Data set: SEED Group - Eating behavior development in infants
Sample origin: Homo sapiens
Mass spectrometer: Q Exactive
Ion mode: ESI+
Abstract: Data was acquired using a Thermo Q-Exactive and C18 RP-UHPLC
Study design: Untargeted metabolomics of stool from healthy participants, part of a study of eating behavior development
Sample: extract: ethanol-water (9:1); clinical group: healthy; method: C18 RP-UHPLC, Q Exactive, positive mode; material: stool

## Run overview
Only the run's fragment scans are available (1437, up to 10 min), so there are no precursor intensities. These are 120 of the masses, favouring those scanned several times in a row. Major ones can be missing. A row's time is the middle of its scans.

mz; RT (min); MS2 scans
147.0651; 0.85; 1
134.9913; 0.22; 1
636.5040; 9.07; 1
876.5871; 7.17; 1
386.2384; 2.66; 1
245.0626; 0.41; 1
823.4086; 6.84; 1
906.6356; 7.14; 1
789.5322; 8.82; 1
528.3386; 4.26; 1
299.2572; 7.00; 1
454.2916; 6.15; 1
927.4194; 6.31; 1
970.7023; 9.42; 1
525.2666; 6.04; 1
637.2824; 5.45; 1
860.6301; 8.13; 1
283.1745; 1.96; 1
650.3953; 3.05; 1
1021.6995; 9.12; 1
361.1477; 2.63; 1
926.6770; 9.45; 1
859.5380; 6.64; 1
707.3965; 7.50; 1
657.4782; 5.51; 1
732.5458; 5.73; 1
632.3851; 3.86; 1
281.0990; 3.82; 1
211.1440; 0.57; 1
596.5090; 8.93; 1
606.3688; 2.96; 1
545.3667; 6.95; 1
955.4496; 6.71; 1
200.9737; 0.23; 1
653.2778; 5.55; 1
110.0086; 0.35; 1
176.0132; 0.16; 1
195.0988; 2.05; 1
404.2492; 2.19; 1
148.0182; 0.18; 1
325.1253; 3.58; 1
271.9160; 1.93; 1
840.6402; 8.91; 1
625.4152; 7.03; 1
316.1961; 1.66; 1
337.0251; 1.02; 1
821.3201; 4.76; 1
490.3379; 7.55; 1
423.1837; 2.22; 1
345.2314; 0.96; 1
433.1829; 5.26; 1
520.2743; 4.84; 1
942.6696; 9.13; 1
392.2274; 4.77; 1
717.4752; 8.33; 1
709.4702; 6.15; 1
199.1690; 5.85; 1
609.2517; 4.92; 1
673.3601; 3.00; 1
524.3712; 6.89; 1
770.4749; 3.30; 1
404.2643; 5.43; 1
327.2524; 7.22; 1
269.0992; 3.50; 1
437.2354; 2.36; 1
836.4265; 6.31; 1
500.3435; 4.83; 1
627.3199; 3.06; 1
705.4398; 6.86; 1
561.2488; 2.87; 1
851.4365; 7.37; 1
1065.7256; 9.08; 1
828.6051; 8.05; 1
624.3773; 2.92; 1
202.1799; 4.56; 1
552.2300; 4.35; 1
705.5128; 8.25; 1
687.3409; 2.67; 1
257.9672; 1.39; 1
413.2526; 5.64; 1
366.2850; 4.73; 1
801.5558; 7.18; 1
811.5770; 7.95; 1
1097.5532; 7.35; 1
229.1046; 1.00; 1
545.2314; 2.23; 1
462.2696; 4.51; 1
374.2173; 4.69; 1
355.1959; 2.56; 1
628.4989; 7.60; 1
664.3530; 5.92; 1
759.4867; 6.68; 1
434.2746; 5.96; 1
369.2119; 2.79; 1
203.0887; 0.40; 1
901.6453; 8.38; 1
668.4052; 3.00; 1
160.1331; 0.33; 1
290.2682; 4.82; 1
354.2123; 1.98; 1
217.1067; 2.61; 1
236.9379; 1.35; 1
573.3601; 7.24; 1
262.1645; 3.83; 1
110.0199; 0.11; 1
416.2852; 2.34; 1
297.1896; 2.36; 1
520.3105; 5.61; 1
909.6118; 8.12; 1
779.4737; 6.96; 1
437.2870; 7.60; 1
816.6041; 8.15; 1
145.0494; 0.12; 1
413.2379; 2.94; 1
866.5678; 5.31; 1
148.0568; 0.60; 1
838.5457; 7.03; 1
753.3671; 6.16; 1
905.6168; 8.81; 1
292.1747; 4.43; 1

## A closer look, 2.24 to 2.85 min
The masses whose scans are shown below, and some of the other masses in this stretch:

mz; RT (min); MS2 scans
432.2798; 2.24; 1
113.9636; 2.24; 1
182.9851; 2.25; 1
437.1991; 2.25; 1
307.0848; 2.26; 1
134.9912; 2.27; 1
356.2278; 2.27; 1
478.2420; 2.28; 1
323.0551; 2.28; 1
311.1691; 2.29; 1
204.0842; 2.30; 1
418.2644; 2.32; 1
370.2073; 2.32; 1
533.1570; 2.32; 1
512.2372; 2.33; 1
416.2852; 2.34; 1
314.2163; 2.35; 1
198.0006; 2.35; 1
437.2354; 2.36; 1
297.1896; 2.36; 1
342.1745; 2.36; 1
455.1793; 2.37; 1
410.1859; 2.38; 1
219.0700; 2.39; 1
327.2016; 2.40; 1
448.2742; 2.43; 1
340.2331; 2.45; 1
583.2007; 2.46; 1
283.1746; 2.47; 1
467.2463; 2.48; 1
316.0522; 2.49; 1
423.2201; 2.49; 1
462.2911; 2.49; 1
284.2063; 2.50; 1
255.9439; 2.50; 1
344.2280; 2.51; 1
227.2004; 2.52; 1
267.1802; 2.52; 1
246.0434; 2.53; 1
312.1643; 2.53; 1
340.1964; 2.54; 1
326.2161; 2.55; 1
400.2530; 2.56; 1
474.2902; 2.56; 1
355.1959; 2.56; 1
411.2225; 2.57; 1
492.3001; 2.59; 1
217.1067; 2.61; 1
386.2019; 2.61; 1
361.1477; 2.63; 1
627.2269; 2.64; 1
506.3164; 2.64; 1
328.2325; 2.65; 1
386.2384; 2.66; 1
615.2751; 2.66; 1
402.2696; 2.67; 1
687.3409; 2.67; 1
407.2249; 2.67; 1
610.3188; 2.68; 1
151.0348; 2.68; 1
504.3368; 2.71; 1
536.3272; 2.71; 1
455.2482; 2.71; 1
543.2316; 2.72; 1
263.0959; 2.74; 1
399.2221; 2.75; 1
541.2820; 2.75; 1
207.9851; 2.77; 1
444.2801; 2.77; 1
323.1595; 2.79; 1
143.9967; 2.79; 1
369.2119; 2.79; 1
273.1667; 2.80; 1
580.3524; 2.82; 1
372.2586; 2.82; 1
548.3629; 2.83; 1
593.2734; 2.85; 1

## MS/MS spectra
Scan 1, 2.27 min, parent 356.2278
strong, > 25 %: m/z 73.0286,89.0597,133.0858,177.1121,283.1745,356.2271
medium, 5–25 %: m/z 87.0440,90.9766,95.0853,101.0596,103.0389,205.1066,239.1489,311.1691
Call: Best ion formula, uncertain: C15H34NO8+. Another ion of the same compound would help confirm this.
Fragment ions:
356.2271: C15H34NO8+ precursor
311.1691: C13H27O8+ (C2H7N lost)
283.1745: C12H27O7+ (C3H7NO lost)
239.1489: C10H23O6+
177.1121: C8H17O4+
103.0389: C4H7O3+
101.0596: C5H9O2+
95.0853: C7H11+
89.0597: C4H9O2+
87.0440: C4H7O2+
73.0286: C3H5O2+

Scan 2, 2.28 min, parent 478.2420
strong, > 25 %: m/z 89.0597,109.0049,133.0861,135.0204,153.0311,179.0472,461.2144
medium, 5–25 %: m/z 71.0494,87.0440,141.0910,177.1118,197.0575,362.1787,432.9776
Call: Mass differences fit NH3 to 461.2144. Low-mass fragments fit 141.0910 C8H13O2+, 89.0597 C4H9O2+, 87.0440 C4H7O2+, 71.0494 C4H7O+. Formula candidates: C23H37NNaO8+, score 0.26. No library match.

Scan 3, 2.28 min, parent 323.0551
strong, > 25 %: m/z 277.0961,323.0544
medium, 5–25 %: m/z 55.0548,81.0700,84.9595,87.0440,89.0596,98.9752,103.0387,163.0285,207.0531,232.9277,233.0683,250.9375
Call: Low-mass fragments fit 103.0387 C4H7O3+, 89.0596 C4H9O2+, 87.0440 C4H7O2+, 81.0700 C6H9+, 55.0548 C4H7+. No formula scored well. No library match.

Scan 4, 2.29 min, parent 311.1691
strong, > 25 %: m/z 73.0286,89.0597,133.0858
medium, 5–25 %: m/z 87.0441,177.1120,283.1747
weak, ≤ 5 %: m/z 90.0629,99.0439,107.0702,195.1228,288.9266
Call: [M+H]+ of C13H26O8, probably O=COCCOCCOCCOCCOCCOCCO.
Ranked candidates for C13H26O8 [M+H]+:
O=COCCOCCOCCOCCOCCOCCO, p=0.71
O=C(O)CCOCCOCCOCCOCCOCCO, p=0.03
none of these, p=0.26
Fragment ions:
283.1747: C12H27O7+ (CO lost)
177.1120: C8H17O4+ (piece *CCOCCOCCOCCO)
89.0597: C4H9O2+ (piece *CCOCCO)
87.0441: C4H7O2+
73.0286: C3H5O2+

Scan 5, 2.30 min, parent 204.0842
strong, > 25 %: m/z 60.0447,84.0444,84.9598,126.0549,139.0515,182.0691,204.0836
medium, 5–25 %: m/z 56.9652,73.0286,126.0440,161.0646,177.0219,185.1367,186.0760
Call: Low-mass fragments fit 60.0447 C2H6NO+. No formula scored well. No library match.

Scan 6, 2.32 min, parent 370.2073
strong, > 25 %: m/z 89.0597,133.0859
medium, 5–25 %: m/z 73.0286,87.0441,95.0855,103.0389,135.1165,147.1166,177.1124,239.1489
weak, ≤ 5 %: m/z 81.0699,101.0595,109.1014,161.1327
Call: Best ion formula, uncertain: C15H32NO9+. Another ion of the same compound would help confirm this.
Fragment ions:
239.1489: C10H23O6+
177.1124: C8H17O4+
161.1327: C12H17+
147.1166: C11H15+
135.1165: C10H15+
109.1014: C8H13+
103.0389: C4H7O3+
95.0855: C7H11+
89.0597: C4H9O2+
87.0441: C4H7O2+
81.0699: C6H9+
73.0286: C3H5O2+

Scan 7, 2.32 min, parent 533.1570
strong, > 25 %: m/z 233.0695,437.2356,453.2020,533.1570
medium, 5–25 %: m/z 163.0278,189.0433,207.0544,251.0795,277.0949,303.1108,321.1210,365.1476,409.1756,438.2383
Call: No formula scored well. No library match.

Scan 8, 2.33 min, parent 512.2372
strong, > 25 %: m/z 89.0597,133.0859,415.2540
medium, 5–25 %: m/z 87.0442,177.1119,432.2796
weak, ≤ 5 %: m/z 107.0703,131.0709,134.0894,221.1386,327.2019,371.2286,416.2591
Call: [M+NH4]+ of C18H38O13S, probably O=S(=O)(O)OCCOCCOCCOCCOCCOCCOCCOCCOCCO. Likely class: Organic sulfuric acids and derivatives.
Ranked candidates for C18H38O13S [M+NH4]+:
O=S(=O)(O)OCCOCCOCCOCCOCCOCCOCCOCCOCCO, p=0.72
none of these, p=0.28
Fragment ions:
415.2540: C18H39O10+ (piece *OCCOCCOCCOCCOCCOCCOCCOCCOCCO)
177.1119: C8H17O4+ (piece *CCOCCOCCOCCO)
89.0597: C4H9O2+ (piece *CCOCCO)
87.0442: C4H7O2+

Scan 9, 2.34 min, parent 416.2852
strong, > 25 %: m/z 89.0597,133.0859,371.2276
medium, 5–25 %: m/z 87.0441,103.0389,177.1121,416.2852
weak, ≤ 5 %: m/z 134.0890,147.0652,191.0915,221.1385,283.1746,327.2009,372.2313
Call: Ion C18H42NO9+, likely [M+NH4]+ of C18H38O9; structure open.
Ranked candidates for C18H38O9 [M+NH4]+:
3,6,9,12,15,18,21,24-octaoxahexacosan-1-ol, CCOCCOCCOCCOCCOCCOCCOCCOCCO, p=0.41
none of these, p=0.59
Fragment ions:
416.2852: C18H42NO9+ precursor
371.2276: C16H35O9+ (C2H7N lost)
177.1121: C8H17O4+
103.0389: C4H7O3+
89.0597: C4H9O2+
87.0441: C4H7O2+

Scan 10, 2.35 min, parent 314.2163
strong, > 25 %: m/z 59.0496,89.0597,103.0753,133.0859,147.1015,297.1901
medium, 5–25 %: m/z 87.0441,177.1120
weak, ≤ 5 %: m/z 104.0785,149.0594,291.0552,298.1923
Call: [M+NH4]+ of C13H28O7, probably hexaethylene glycol monomethyl ether, COCCOCCOCCOCCOCCOCCO. Likely class: Organooxygen compounds.
Ranked candidates for C13H28O7 [M+NH4]+:
hexaethylene glycol monomethyl ether, COCCOCCOCCOCCOCCOCCO, p=0.78
none of these, p=0.22
Fragment ions:
297.1901: C13H29O7+ (NH3 lost)
147.1015: C7H15O3+ (piece *CCOCCOCCOC)
103.0753: C5H11O2+ (piece *CCOCCOC)
89.0597: C4H9O2+
87.0441: C4H7O2+
59.0496: C3H7O+

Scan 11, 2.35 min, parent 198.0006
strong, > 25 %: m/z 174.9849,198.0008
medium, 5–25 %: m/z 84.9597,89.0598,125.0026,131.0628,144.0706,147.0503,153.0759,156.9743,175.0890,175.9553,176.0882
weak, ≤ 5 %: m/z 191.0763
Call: No formula scored well. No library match.

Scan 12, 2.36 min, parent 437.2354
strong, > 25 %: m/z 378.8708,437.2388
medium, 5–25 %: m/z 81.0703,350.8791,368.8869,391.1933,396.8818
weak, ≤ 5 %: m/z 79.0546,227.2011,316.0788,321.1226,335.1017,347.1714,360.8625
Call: Mass differences fit C2H6O to 391.1933. Low-mass fragments fit 81.0703 C6H9+, 79.0546 C6H7+. No formula scored well. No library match.

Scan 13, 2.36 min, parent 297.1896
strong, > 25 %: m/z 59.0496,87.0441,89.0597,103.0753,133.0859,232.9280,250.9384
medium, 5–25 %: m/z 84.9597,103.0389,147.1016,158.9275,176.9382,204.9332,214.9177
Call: Elutes with scan 10, and the two masses fit one molecule, C13H28O7, as [M+NH4]+ there and [M+H]+ here. [M+H]+ of C13H28O7, probably hexaethylene glycol monomethyl ether, COCCOCCOCCOCCOCCOCCO.
Ranked candidates for C13H28O7 [M+H]+:
hexaethylene glycol monomethyl ether, COCCOCCOCCOCCOCCOCCO, p=0.72
none of these, p=0.28
Fragment ions:
147.1016: C7H15O3+ (piece *CCOCCOCCOC)
103.0753: C5H11O2+ (piece *CCOCCOC)
103.0389: C4H7O3+
89.0597: C4H9O2+
87.0441: C4H7O2+
59.0496: C3H7O+

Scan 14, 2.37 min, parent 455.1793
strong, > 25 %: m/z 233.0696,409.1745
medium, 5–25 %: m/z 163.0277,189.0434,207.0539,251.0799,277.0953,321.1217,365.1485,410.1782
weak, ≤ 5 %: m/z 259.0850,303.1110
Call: Reads as metal adduct ion.

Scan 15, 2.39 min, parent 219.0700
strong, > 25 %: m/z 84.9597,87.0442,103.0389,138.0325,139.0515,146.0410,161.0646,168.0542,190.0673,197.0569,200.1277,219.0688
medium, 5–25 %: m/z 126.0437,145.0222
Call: Low-mass fragments fit 103.0389 C4H7O3+, 87.0442 C4H7O2+. No formula scored well. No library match.

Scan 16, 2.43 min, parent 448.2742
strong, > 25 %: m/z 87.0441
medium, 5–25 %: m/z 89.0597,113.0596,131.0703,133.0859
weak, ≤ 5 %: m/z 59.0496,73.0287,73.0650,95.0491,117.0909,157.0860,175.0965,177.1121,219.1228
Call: Best ion formula, uncertain: C18H42NO11+.
Fragment ions:
131.0703: C6H11O3+
113.0596: C6H9O2+
89.0597: C4H9O2+
87.0441: C4H7O2+
73.0287: C3H5O2+

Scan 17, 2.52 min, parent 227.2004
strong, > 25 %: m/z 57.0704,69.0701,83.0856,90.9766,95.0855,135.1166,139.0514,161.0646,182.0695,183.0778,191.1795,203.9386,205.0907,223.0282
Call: Mass differences fit 2 H2O to 191.1795. Low-mass fragments fit 95.0855 C7H11+, 83.0856 C6H11+, 69.0701 C5H9+, 57.0704 C4H9+. No formula scored well. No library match.

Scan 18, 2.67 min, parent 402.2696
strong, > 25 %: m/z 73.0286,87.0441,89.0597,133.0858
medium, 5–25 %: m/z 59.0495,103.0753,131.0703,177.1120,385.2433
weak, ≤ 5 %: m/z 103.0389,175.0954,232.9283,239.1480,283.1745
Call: Ion C17H40NO9+, likely [M+NH4]+ of C17H36O9; structure open.
Fragment ions:
385.2433: C17H37O9+ (NH3 lost)
283.1745: C12H27O7+
239.1480: C10H23O6+
177.1120: C8H17O4+
131.0703: C6H11O3+
103.0753: C5H11O2+
103.0389: C4H7O3+
89.0597: C4H9O2+
87.0441: C4H7O2+
73.0286: C3H5O2+
59.0495: C3H7O+

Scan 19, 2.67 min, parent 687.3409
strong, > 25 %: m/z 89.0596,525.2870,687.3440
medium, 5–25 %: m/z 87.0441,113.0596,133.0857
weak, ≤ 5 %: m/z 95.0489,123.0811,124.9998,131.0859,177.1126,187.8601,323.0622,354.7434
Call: Ion C28H56NaO17+, likely [M+Na]+ of C28H56O17; structure open. A better scan would help confirm this.
Ranked candidates for C28H56O17 [M+Na]+:
OCCOCCOCCOCCOCCOCCOCCOCCOCCOCCOCCOC1OC(CO)C(O)C(O)C1O (in silico), p=0.13
none of these, p=0.87
Fragment ions:
687.3440: C28H56NaO17+ precursor
525.2870: C22H46NaO12+
177.1126: C8H17O4+
131.0859: C10H11+
123.0811: C8H11O+
113.0596: C6H9O2+
95.0489: C6H7O+
89.0596: C4H9O2+
87.0441: C4H7O2+

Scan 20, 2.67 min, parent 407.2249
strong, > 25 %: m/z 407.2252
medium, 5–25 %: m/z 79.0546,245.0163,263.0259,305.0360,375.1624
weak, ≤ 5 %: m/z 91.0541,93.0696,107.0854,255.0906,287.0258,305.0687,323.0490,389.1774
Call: Elutes with scan 18, and together they fit one molecule, C17H36O9, as [M+NH4]+ there and [M+Na]+ here. From this scan alone: Best ion formula, uncertain: C18H32N4NaO5+. Another ion of the same compound would help confirm this.

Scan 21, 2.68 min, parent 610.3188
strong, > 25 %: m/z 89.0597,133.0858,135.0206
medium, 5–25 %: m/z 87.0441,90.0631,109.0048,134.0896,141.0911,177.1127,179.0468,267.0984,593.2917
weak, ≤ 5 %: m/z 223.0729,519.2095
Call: Low-mass fragments fit 141.0911 C8H13O2+, 89.0597 C4H9O2+, 87.0441 C4H7O2+. Formula candidates: C29H49NNaO11+, score 0.39. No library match.

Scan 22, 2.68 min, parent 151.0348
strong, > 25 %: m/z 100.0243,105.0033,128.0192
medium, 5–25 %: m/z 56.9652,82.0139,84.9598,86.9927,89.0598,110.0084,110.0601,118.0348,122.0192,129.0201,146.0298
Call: Probably not a sample metabolite as such: magnesium adduct ion, MgC5H7N2O2+. A better scan would help confirm this.

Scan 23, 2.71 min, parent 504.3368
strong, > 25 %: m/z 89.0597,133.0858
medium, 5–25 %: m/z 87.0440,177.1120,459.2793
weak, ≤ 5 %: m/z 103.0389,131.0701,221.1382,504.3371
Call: [M+NH4]+ of C22H46O11; best candidate, uncertain: CCOCCOCCOCCOCCOCCOCCOCCOCCOCCOCCO.
Ranked candidates for C22H46O11 [M+NH4]+:
CCOCCOCCOCCOCCOCCOCCOCCOCCOCCOCCO, p=0.64
OCCOCCOCCOCCOCCCCOCCOCCOCCOCCOCCO, p=0.03
none of these, p=0.33
Fragment ions:
504.3371: C22H50NO11+ precursor
459.2793: C20H43O11+ (C2H7N lost)
177.1120: C8H17O4+
89.0597: C4H9O2+
87.0440: C4H7O2+

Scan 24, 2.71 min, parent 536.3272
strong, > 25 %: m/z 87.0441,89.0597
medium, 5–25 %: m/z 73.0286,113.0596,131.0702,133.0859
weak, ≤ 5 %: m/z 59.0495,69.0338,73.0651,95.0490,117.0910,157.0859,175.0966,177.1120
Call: Ion C22H50NO13+, likely [M+NH4]+ of C22H46O13; structure open.
Fragment ions:
177.1120: C8H17O4+
131.0702: C6H11O3+
113.0596: C6H9O2+
95.0490: C6H7O+
89.0597: C4H9O2+
87.0441: C4H7O2+
73.0651: C4H9O+
73.0286: C3H5O2+

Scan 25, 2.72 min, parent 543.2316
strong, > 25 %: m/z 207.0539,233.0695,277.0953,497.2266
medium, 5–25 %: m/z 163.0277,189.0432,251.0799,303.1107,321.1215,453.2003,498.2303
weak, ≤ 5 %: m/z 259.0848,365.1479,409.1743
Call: Best ion formula, uncertain: C26H36N2NaO9+. Another ion of the same compound would help confirm this.
Fragment ions:
497.2266: C25H34N2NaO7+ (CH2O2 lost)
321.1215: C17H18N2NaO3+
303.1107: C17H16N2NaO2+
277.0953: C15H14N2NaO2+
259.0848: C15H12N2NaO+
251.0799: C13H12N2NaO2+
233.0695: C13H10N2NaO+
189.0432: C11H6N2Na+

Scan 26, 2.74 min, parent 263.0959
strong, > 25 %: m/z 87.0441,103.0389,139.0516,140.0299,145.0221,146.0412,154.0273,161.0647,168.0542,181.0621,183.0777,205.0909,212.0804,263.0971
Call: Low-mass fragments fit 103.0389 C4H7O3+, 87.0441 C4H7O2+. No formula scored well. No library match.

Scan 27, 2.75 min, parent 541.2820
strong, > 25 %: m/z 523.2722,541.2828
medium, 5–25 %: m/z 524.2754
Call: Elutes with scan 24, and together they fit one molecule, C22H46O13, as [M+NH4]+ there and [M+Na]+ here. That would make the ion C22H46NaO13+.
Ranked candidates for C22H46O13 [M+Na]+:
OCCOCCOCCOCCOCCOCCOCCOCCOCCOCCOCC(O)O (in silico), p=0.07
OCCOCCOCCOCCOCCOCCOCCOCCOCCOCCOCCOO (in silico), p=0.05
none of these, p=0.88
Fragment ions:
541.2828: C22H46NaO13+ precursor
523.2722: C22H44NaO12+ (H2O lost)

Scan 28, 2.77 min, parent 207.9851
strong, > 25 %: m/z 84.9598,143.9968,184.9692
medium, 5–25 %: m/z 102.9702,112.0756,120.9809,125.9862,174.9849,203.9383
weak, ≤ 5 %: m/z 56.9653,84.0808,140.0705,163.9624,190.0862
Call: Reads as inorganic or metal-containing ion.

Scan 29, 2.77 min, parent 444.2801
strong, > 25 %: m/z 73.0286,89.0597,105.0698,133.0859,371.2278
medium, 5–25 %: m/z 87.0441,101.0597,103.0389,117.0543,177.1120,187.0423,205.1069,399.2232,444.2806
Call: Ion C19H42NO10+, likely [M+NH4]+ of C19H38O10; structure open.
Ranked candidates for C19H38O10 [M+NH4]+:
CCOC(=O)CCOCCOCCOCCOCCOCCOCCOCCO, p=0.43
OCCOCCOCCOCCOCCOCCOCCOCCOCC1CO1, p=0.05
none of these, p=0.52
Fragment ions:
444.2806: C19H42NO10+ precursor
399.2232: C17H35O10+ (C2H7N lost)
371.2278: C16H35O9+ (C3H7NO lost)
205.1069: C9H17O5+
177.1120: C8H17O4+
117.0543: C5H9O3+
105.0698: C8H9+
103.0389: C4H7O3+
101.0597: C5H9O2+
89.0597: C4H9O2+
87.0441: C4H7O2+
73.0286: C3H5O2+

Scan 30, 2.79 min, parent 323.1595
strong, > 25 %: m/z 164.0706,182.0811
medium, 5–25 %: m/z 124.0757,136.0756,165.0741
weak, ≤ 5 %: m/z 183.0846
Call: Best ion formula, uncertain: C16H23N2O5+.
Fragment ions:
182.0811: C9H12NO3+
164.0706: C9H10NO2+
136.0756: C8H10NO+
124.0757: C7H10NO+

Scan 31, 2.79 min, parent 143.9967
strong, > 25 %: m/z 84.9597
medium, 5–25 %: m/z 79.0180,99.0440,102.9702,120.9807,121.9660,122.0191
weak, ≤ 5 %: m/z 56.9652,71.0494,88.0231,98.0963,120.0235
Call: Reads as inorganic or metal-containing ion.

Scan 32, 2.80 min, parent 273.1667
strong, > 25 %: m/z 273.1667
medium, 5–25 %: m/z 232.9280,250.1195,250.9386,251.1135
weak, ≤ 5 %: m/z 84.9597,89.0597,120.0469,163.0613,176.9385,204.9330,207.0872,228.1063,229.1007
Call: Best ion formula, uncertain: C12H26NaO5+. Another ion of the same compound would help confirm this.

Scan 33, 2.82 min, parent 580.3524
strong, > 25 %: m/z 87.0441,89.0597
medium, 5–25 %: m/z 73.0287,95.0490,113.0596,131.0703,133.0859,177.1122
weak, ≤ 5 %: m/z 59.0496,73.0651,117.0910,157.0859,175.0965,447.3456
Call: Best ion formula, uncertain: C24H54NO14+.
Ranked candidates for C24H50O14 [M+NH4]+:
OCCOCCOCCOCCOCCOCCOCCOCCOCCOCCOCCOCCOO, p=0.20
OCCOCCOCCOCCOCCOCCOOCCOCCOCCOCCOCCOCCO, p=0.04
none of these, p=0.76
Fragment ions:
177.1122: C8H17O4+
175.0965: C8H15O4+
157.0859: C8H13O3+
131.0703: C6H11O3+
113.0596: C6H9O2+
95.0490: C6H7O+
89.0597: C4H9O2+
87.0441: C4H7O2+
73.0651: C4H9O+
73.0287: C3H5O2+

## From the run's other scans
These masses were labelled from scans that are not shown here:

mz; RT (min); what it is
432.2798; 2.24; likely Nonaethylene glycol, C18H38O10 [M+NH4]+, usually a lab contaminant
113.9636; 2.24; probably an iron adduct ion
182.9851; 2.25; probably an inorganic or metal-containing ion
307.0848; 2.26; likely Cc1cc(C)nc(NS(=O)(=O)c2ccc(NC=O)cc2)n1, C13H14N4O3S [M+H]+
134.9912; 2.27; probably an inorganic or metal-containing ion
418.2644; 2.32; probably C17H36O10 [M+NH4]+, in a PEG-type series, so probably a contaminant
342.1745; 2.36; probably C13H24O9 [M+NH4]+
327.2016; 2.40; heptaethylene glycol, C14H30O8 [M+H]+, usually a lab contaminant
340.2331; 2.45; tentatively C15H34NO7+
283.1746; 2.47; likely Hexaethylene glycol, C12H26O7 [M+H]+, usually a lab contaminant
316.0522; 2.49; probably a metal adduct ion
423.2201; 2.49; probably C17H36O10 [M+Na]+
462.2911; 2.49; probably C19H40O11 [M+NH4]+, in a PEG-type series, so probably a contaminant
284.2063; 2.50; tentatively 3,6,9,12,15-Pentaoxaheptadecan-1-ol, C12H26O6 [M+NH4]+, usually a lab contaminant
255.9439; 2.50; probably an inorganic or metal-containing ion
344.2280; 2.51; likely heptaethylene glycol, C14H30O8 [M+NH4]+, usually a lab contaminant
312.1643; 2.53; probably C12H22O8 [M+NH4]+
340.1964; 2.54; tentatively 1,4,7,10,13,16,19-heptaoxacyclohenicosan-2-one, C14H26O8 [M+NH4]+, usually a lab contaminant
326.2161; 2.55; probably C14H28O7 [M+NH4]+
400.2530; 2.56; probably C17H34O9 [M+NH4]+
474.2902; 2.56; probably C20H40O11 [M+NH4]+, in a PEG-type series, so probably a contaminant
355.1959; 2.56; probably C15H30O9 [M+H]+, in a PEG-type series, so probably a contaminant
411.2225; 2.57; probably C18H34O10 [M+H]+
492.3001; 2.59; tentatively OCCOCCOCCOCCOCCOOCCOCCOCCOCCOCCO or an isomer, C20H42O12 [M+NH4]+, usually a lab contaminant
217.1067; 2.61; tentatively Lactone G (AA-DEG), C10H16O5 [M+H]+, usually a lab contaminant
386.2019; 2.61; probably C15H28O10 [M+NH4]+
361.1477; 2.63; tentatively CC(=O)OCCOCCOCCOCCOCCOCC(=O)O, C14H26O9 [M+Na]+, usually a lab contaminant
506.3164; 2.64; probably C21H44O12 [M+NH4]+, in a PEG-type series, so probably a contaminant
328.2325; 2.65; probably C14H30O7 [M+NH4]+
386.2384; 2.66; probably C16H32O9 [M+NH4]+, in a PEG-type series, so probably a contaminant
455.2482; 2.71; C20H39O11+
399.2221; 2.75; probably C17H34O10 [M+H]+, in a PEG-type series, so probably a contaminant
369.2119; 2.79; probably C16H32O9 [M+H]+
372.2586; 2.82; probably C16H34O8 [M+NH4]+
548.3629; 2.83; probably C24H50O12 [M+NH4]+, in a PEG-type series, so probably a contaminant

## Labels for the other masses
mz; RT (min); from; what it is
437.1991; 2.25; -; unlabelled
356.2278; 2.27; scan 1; tentatively C15H34NO8+
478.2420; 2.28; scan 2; unlabelled
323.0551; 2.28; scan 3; unlabelled
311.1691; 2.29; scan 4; likely O=COCCOCCOCCOCCOCCOCCO, C13H26O8 [M+H]+, usually a lab contaminant
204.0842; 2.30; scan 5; unlabelled
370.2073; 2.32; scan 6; tentatively C15H32NO9+
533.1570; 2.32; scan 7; unlabelled
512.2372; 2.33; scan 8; likely O=S(=O)(O)OCCOCCOCCOCCOCCOCCOCCOCCOCCO, C18H38O13S [M+NH4]+, usually a lab contaminant
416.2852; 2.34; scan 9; probably C18H38O9 [M+NH4]+
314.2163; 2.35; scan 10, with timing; probably [M+NH4]+ of the molecule that gives 297.1896 (likely hexaethylene glycol monomethyl ether), usually a lab contaminant
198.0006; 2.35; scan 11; unlabelled
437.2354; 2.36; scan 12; unlabelled
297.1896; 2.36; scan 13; likely hexaethylene glycol monomethyl ether, C13H28O7 [M+H]+, usually a lab contaminant
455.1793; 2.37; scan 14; probably a metal adduct ion
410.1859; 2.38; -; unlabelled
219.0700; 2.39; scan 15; unlabelled
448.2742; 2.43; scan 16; tentatively C18H42NO11+, in a PEG-type series, so probably a contaminant
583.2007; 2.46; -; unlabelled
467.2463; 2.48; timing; probably [M+Na]+ of the molecule that gives 462.2911 (C19H40O11), in a PEG-type series, so probably a contaminant
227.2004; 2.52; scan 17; unlabelled
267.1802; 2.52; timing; probably [M+H]+ of the molecule that gives 284.2063 (tentatively 3,6,9,12,15-Pentaoxaheptadecan-1-ol), usually a lab contaminant
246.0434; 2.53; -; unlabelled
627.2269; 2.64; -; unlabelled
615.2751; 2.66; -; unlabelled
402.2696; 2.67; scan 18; probably C17H36O9 [M+NH4]+
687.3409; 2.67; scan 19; probably C28H56O17 [M+Na]+
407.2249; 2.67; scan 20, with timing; tentatively C18H32N4NaO5+, though it may just be [M+Na]+ of the molecule that gives 402.2696 (C17H36O9)
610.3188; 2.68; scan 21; unlabelled
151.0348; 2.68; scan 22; probably a magnesium adduct ion
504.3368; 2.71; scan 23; tentatively CCOCCOCCOCCOCCOCCOCCOCCOCCOCCOCCO, C22H46O11 [M+NH4]+, usually a lab contaminant
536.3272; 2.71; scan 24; probably C22H46O13 [M+NH4]+, in a PEG-type series, so probably a contaminant
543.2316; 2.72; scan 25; tentatively C26H36N2NaO9+
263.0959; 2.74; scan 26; unlabelled
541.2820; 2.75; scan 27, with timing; probably [M+Na]+ of the molecule that gives 536.3272 (C22H46O13), in a PEG-type series, so probably a contaminant
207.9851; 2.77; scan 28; probably an inorganic or metal-containing ion
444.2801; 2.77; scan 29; probably C19H38O10 [M+NH4]+
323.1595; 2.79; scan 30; tentatively C16H23N2O5+
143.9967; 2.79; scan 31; probably an inorganic or metal-containing ion
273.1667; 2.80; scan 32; tentatively C12H26NaO5+
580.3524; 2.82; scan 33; tentatively C24H54NO14+, in a PEG-type series, so probably a contaminant
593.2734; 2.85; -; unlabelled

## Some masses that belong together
- At 2.36 min, 2 masses probably come from one molecule, likely hexaethylene glycol monomethyl ether (C13H28O7), usually a lab contaminant: 297.1896 [M+H]+ and 314.2163 [M+NH4]+.
- At 2.49 min, 2 masses probably come from one molecule, C19H40O11, in a PEG-type series, so probably a contaminant: 462.2911 [M+NH4]+ and 467.2463 [M+Na]+.
- At 2.50 min, 2 masses probably come from one molecule, tentatively 3,6,9,12,15-Pentaoxaheptadecan-1-ol (C12H26O6), usually a lab contaminant: 284.2063 [M+NH4]+ and 267.1802 [M+H]+.
- At 2.71 min, 2 masses probably come from one molecule, C22H46O13, in a PEG-type series, so probably a contaminant: 536.3272 [M+NH4]+ and 541.2820 [M+Na]+.